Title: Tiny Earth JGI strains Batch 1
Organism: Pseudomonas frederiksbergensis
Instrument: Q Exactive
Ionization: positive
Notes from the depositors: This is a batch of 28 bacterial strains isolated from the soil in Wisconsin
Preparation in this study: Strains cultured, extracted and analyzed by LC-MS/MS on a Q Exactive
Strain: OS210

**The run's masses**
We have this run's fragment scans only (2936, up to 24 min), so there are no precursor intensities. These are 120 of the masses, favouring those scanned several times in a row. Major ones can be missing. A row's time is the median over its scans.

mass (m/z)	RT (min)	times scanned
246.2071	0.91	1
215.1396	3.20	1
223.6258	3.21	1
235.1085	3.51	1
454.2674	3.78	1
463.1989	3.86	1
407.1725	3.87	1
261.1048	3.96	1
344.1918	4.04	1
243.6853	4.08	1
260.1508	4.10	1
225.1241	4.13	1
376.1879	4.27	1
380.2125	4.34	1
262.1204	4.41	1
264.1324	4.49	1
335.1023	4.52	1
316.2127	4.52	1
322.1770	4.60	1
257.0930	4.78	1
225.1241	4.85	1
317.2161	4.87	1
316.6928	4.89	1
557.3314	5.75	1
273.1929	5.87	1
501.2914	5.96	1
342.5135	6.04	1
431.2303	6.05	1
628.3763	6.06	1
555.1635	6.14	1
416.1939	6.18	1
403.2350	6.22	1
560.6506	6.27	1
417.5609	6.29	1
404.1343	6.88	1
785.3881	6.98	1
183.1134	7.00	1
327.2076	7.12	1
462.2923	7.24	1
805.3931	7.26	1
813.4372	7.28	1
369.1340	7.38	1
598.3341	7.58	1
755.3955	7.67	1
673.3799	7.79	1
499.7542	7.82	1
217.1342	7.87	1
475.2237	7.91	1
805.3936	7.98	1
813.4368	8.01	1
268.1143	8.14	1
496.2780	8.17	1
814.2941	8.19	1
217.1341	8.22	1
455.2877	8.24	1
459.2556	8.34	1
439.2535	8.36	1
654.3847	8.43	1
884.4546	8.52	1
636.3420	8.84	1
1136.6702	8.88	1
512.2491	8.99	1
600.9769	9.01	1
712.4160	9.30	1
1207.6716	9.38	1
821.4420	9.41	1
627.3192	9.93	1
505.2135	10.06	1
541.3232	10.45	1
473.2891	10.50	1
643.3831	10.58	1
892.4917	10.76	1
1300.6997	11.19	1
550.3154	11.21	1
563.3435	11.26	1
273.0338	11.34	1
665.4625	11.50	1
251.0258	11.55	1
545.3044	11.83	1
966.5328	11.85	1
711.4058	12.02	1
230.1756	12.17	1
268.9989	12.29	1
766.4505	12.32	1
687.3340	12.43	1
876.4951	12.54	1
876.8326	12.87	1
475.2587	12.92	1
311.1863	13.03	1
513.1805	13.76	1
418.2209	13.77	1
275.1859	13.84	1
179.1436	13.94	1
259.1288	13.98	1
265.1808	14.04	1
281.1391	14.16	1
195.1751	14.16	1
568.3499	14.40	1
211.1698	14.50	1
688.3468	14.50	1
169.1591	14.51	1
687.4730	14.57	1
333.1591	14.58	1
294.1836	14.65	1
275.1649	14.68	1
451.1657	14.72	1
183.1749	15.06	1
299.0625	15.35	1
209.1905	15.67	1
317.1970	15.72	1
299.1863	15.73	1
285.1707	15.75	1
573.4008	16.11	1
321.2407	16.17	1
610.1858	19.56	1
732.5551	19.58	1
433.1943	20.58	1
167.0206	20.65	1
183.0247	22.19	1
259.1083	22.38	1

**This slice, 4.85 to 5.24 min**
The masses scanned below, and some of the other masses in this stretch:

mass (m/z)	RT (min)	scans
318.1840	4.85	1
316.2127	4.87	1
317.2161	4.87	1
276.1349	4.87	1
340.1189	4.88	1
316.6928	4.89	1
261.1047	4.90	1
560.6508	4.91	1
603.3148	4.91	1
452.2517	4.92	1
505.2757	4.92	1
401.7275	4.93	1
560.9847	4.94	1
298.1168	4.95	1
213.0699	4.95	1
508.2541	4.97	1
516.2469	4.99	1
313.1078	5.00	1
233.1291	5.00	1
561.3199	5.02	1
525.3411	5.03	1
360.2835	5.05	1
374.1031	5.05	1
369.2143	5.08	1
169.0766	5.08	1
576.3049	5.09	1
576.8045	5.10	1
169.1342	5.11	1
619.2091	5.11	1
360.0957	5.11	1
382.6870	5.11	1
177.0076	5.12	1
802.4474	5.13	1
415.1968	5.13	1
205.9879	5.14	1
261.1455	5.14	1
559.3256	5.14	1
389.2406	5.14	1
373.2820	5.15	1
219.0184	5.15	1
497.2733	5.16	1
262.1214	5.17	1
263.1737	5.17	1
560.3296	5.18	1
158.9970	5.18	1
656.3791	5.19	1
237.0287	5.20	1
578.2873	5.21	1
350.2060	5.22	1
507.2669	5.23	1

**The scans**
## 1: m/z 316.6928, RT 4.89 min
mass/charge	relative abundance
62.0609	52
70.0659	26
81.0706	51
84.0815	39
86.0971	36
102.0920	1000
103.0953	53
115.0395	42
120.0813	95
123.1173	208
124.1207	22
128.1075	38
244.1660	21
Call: By mass alone: 102.0920 C5H12NO+, 81.0706 C6H9+. No formula scored well. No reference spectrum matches.

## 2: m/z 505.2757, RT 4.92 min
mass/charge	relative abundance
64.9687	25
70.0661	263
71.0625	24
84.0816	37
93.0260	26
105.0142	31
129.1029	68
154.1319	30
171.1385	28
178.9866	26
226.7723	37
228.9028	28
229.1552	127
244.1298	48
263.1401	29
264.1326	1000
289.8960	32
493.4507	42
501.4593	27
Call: Likely formula C11H19N3O3 ([2M+Na]+, ion C22H38N6NaO6+). Another ion of the same compound would help confirm this.
Assigned peaks:
- 264.1326 = C11H19N3NaO3+
- 244.1298 = C10H18N3O4+
- 229.1552 = C11H21N2O3+
- 129.1029 = C6H13N2O+
- 70.0661 = C4H8N+

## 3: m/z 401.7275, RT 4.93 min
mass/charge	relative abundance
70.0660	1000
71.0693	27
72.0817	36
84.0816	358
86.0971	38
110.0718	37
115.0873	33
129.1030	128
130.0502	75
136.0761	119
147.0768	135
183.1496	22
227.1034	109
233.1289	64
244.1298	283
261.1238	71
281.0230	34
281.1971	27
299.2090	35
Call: By mass alone: 147.0768 C5H11N2O3+, 136.0761 C8H10NO+, 130.0502 C5H8NO3+, 129.1030 C6H13N2O+, 84.0816 C5H10N+. Commonly read as 84.0816 (lysine or pipecolate immonium), though other structures fit. No formula scored well. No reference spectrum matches.

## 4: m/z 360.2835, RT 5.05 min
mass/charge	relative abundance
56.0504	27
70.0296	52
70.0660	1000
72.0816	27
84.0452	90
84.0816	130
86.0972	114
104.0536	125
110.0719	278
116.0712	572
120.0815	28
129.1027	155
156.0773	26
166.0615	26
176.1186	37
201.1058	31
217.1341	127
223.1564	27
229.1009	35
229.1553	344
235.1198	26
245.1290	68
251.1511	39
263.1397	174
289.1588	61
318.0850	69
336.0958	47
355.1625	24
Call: By mass alone: 129.1027 C6H13N2O+, 116.0712 C5H10NO2+, 110.0719 C5H8N3+, 86.0972 C5H12N+, 84.0816 C5H10N+, 84.0452 C4H6NO+. Commonly read as 110.0719 (histidine immonium), though other structures fit. No formula scored well. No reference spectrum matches.

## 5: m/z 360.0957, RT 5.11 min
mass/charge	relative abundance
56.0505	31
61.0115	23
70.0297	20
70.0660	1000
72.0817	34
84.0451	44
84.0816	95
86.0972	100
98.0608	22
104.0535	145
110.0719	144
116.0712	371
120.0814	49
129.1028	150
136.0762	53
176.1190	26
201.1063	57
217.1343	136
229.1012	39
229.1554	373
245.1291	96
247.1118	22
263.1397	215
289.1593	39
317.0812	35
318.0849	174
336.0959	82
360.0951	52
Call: Neutral losses: C2H2O to 318.0849. By mass alone: 136.0762 C8H10NO+, 129.1028 C6H13N2O+, 116.0712 C5H10NO2+, 110.0719 C5H8N3+, 86.0972 C5H12N+, 84.0816 C5H10N+. No formula scored well. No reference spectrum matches.

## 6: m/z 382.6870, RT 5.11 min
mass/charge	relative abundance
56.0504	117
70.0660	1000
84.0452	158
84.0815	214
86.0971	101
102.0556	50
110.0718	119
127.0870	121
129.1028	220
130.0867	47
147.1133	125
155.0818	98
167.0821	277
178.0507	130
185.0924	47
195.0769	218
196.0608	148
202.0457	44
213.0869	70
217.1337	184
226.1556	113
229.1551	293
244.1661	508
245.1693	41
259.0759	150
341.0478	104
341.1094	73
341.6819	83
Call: By mass alone: 167.0821 C8H11N2O2+, 155.0818 C7H11N2O2+, 147.1133 C6H15N2O2+, 129.1028 C6H13N2O+, 127.0870 C6H11N2O+, 110.0718 C5H8N3+, 102.0556 C4H8NO2+, 86.0971 C5H12N+, 84.0815 C5H10N+, 84.0452 C4H6NO+. Commonly read as 84.0815 (lysine or pipecolate immonium), 84.0452 (glutamate or glutamine fragment), though other structures fit. No formula scored well. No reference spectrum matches.

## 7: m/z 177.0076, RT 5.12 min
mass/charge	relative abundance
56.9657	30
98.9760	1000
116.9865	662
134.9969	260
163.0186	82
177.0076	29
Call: Likely calcium adduct ion: CaC4H9O5+.

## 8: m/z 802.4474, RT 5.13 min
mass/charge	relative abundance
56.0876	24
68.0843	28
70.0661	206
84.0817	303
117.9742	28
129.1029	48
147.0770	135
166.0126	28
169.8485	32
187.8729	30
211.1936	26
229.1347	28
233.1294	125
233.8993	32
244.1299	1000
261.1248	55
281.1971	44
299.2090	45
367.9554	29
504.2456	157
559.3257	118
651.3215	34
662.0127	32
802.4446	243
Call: Tentatively CC(NC(=O)C(N)CCCCN)C(=O)NC(C(=O)N1CCCC1C(=O)NC(Cc1ccc(O)cc1)C(=O)N1CCCC1C(=O)NC(CCC(N)=O)C(=O)O)C(C)C or a related isomer (C38H59N9O10, [M+H]+).
Assigned peaks:
- 802.4446 = C38H60N9O10+ precursor
- 299.2090 = C14H27N4O3+
- 281.1971 = C13H29O6+
- 261.1248 = C14H17N2O3+
- 244.1299 = C10H18N3O4+
- 233.1294 = C13H17N2O2+
- 147.0770 = C5H11N2O3+
- 129.1029 = C6H13N2O+
- 84.0817 = C5H10N+
- 70.0661 = C4H8N+

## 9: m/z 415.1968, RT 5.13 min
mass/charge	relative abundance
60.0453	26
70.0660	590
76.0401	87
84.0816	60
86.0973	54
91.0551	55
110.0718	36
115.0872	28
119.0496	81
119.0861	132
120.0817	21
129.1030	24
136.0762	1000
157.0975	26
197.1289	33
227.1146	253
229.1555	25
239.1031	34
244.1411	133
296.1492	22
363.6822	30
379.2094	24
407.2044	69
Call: By mass alone: 136.0762 C8H10NO+, 119.0861 C9H11+, 84.0816 C5H10N+. Commonly read as 136.0762 (tyrosine immonium), though other structures fit. No formula scored well. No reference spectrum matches.

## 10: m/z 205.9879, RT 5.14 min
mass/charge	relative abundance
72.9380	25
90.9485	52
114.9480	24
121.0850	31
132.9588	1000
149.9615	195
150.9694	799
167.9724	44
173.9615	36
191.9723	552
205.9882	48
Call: Likely inorganic or metal-containing ion.

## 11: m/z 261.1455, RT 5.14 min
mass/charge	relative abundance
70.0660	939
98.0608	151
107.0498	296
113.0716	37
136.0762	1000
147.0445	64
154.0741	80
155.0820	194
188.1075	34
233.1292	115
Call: Tentatively gamma-Glutamylleucine, CC(C)CC(NC(=O)CCC(N)C(=O)O)C(=O)O or a related isomer (C11H20N2O5, [M+H]+). Likely class: Carboxylic acids and derivatives.
Assigned peaks:
- 155.0820 = C7H11N2O2+
- 147.0445 = C9H7O2+
- 136.0762 = C8H10NO+
- 107.0498 = C7H7O+
- 98.0608 = C5H8NO+
- 70.0660 = C4H8N+
Ranked candidates for C11H20N2O5 [M+H]+:
- gamma-Glutamylleucine, CC(C)CC(NC(=O)CCC(N)C(=O)O)C(=O)O: 21%
- gamma-Glu-Ile, CCC(C)C(NC(=O)CCC(N)C(=O)O)C(=O)O: 5%
- other: 74%

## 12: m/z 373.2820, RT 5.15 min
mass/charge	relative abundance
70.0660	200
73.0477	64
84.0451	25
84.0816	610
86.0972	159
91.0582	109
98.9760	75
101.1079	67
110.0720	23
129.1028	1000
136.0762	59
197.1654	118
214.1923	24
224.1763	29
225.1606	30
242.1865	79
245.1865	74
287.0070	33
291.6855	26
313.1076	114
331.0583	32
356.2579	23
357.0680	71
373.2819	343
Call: Tentatively Leu-Lys-Leu, CC(C)CC(N)C(=O)NC(CCCCN)C(=O)NC(CC(C)C)C(=O)O or a related isomer (C18H36N4O4, [M+H]+). Likely class: Polypeptides.
Assigned peaks:
- 373.2819 = C18H37N4O4+ precursor
- 245.1865 = C12H25N2O3+
- 242.1865 = C12H24N3O2+
- 197.1654 = C11H21N2O+
- 136.0762 = C8H10NO+
- 129.1028 = C6H13N2O+
- 101.1079 = C5H13N2+
- 86.0972 = C5H12N+
- 84.0816 = C5H10N+
- 70.0660 = C4H8N+

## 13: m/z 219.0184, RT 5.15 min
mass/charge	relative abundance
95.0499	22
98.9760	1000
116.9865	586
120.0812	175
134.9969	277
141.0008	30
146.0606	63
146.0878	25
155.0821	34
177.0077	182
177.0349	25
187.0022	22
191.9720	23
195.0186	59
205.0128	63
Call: Neutral losses: C2H2O to 177.0077. Candidate ion formulas, none certain: C4H13O6P2+ 0.30. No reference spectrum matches.

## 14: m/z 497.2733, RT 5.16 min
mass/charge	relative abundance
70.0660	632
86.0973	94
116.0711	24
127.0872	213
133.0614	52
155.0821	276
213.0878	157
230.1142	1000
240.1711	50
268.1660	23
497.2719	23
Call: Tentatively CCC(C)C(NC(=O)C1CCCN1C(=O)CN)C(=O)N1CCCC1C(=O)NC(CC(N)=O)C(=O)O or a related isomer (C22H36N6O7, [M+H]+).
Assigned peaks:
- 497.2719 = C22H37N6O7+ precursor
- 240.1711 = C12H22N3O2+
- 230.1142 = C9H16N3O4+
- 213.0878 = C9H13N2O4+
- 155.0821 = C7H11N2O2+
- 133.0614 = C4H9N2O3+
- 127.0872 = C6H11N2O+
- 86.0973 = C5H12N+
- 70.0660 = C4H8N+
Ranked candidates for C22H36N6O7 [M+H]+:
- CCC(C)C(NC(=O)C1CCCN1C(=O)CN)C(=O)N1CCCC1C(=O)NC(CC(N)=O)C(=O)O: 20%
- CC(C)CC(NC(=O)C1CCCN1C(=O)CN)C(=O)N1CCCC1C(=O)NC(CC(N)=O)C(=O)O (in silico): 6%
- other: 74%

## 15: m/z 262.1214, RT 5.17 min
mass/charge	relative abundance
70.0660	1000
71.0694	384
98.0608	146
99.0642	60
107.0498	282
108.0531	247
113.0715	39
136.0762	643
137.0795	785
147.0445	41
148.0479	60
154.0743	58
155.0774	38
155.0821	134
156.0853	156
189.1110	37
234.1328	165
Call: By mass alone: 155.0821 C7H11N2O2+, 136.0762 C8H10NO+, 107.0498 C7H7O+, 98.0608 C5H8NO+. Commonly read as 136.0762 (tyrosine immonium), though other structures fit. No formula scored well. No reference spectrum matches.

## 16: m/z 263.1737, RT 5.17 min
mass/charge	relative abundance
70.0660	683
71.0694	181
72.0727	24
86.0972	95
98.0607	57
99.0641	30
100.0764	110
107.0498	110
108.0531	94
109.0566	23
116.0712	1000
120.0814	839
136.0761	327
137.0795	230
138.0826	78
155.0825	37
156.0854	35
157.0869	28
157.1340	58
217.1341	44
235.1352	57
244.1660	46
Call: By mass alone: 157.1340 C8H17N2O+, 116.0712 C5H10NO2+, 100.0764 C5H10NO+, 98.0607 C5H8NO+, 86.0972 C5H12N+. No formula scored well. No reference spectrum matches.

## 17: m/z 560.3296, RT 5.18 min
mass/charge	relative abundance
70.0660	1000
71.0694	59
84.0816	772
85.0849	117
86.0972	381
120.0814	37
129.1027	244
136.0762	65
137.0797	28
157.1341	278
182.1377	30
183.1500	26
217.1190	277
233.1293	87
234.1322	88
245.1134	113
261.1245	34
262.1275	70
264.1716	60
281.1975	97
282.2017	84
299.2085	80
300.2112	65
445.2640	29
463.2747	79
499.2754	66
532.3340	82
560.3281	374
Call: Likely formula C28H42N6O6 ([M+H]+, ion C28H43N6O6+). What was isolated is the M+1 isotope of that ion.

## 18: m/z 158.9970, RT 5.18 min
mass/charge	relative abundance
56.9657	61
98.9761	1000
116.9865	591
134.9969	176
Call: Likely inorganic or metal-containing ion.

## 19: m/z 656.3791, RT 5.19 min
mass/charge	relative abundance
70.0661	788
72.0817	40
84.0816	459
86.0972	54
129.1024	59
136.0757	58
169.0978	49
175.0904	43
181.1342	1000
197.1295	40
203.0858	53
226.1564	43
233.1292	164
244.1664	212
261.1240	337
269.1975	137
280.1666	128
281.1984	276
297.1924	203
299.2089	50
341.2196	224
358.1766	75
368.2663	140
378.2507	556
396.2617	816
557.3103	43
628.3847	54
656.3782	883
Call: By mass alone: 136.0757 C8H10NO+, 129.1024 C6H13N2O+, 86.0972 C5H12N+, 84.0816 C5H10N+. Commonly read as 84.0816 (lysine or pipecolate immonium), though other structures fit. No formula scored well. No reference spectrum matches.

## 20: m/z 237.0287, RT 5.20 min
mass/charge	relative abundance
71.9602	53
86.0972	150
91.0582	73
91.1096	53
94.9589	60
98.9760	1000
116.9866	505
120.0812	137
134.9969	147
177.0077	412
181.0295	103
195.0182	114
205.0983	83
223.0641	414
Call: Likely siloxane background ion. A better scan would help confirm this.

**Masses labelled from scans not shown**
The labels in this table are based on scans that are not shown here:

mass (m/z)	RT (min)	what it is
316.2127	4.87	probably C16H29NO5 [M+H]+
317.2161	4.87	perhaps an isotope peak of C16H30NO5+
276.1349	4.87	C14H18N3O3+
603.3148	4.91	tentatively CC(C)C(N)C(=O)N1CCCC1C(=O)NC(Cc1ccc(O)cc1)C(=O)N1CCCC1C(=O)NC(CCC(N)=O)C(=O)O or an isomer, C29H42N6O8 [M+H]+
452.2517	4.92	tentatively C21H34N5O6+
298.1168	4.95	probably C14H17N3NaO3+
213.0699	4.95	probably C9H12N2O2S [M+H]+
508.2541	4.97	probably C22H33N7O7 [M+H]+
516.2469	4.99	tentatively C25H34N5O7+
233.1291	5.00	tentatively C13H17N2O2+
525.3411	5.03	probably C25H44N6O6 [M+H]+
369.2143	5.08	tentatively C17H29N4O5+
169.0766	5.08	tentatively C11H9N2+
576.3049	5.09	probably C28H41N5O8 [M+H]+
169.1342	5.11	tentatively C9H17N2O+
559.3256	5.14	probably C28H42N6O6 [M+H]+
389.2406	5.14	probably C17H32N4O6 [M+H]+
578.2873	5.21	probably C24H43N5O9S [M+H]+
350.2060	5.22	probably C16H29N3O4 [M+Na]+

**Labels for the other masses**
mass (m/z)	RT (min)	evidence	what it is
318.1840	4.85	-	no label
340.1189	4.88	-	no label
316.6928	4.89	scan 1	no label
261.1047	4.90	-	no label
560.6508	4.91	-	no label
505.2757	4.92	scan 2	probably C11H19N3O3 [2M+Na]+
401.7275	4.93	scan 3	no label
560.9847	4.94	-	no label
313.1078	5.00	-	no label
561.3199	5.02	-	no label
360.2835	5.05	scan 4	no label
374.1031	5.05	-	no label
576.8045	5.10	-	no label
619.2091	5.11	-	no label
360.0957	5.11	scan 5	no label
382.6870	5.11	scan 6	no label
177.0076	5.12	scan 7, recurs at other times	probably a calcium adduct ion (perhaps background, or a peak's tail)
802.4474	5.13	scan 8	tentatively CC(NC(=O)C(N)CCCCN)C(=O)NC(C(=O)N1CCCC1C(=O)NC(Cc1ccc(O)cc1)C(=O)N1CCCC1C(=O)NC(CCC(N)=O)C(=O)O)C(C)C or an isomer, C38H59N9O10 [M+H]+
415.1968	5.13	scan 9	no label
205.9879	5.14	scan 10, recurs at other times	probably an inorganic or metal-containing ion (perhaps background, or a peak's tail)
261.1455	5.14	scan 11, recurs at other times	tentatively gamma-Glutamylleucine or an isomer, C11H20N2O5 [M+H]+ (perhaps background, or a peak's tail)
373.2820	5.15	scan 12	tentatively Leu-Lys-Leu or an isomer, C18H36N4O4 [M+H]+
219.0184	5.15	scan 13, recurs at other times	no label (perhaps background, or a peak's tail)
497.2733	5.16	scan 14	tentatively CCC(C)C(NC(=O)C1CCCN1C(=O)CN)C(=O)N1CCCC1C(=O)NC(CC(N)=O)C(=O)O or an isomer, C22H36N6O7 [M+H]+
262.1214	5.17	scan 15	no label
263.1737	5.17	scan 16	no label
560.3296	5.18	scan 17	perhaps an isotope peak of C28H43N6O6+
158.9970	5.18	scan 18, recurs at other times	probably an inorganic or metal-containing ion (perhaps background, or a peak's tail)
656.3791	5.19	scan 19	no label
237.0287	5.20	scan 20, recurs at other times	probably a siloxane background ion (perhaps background, or a peak's tail)
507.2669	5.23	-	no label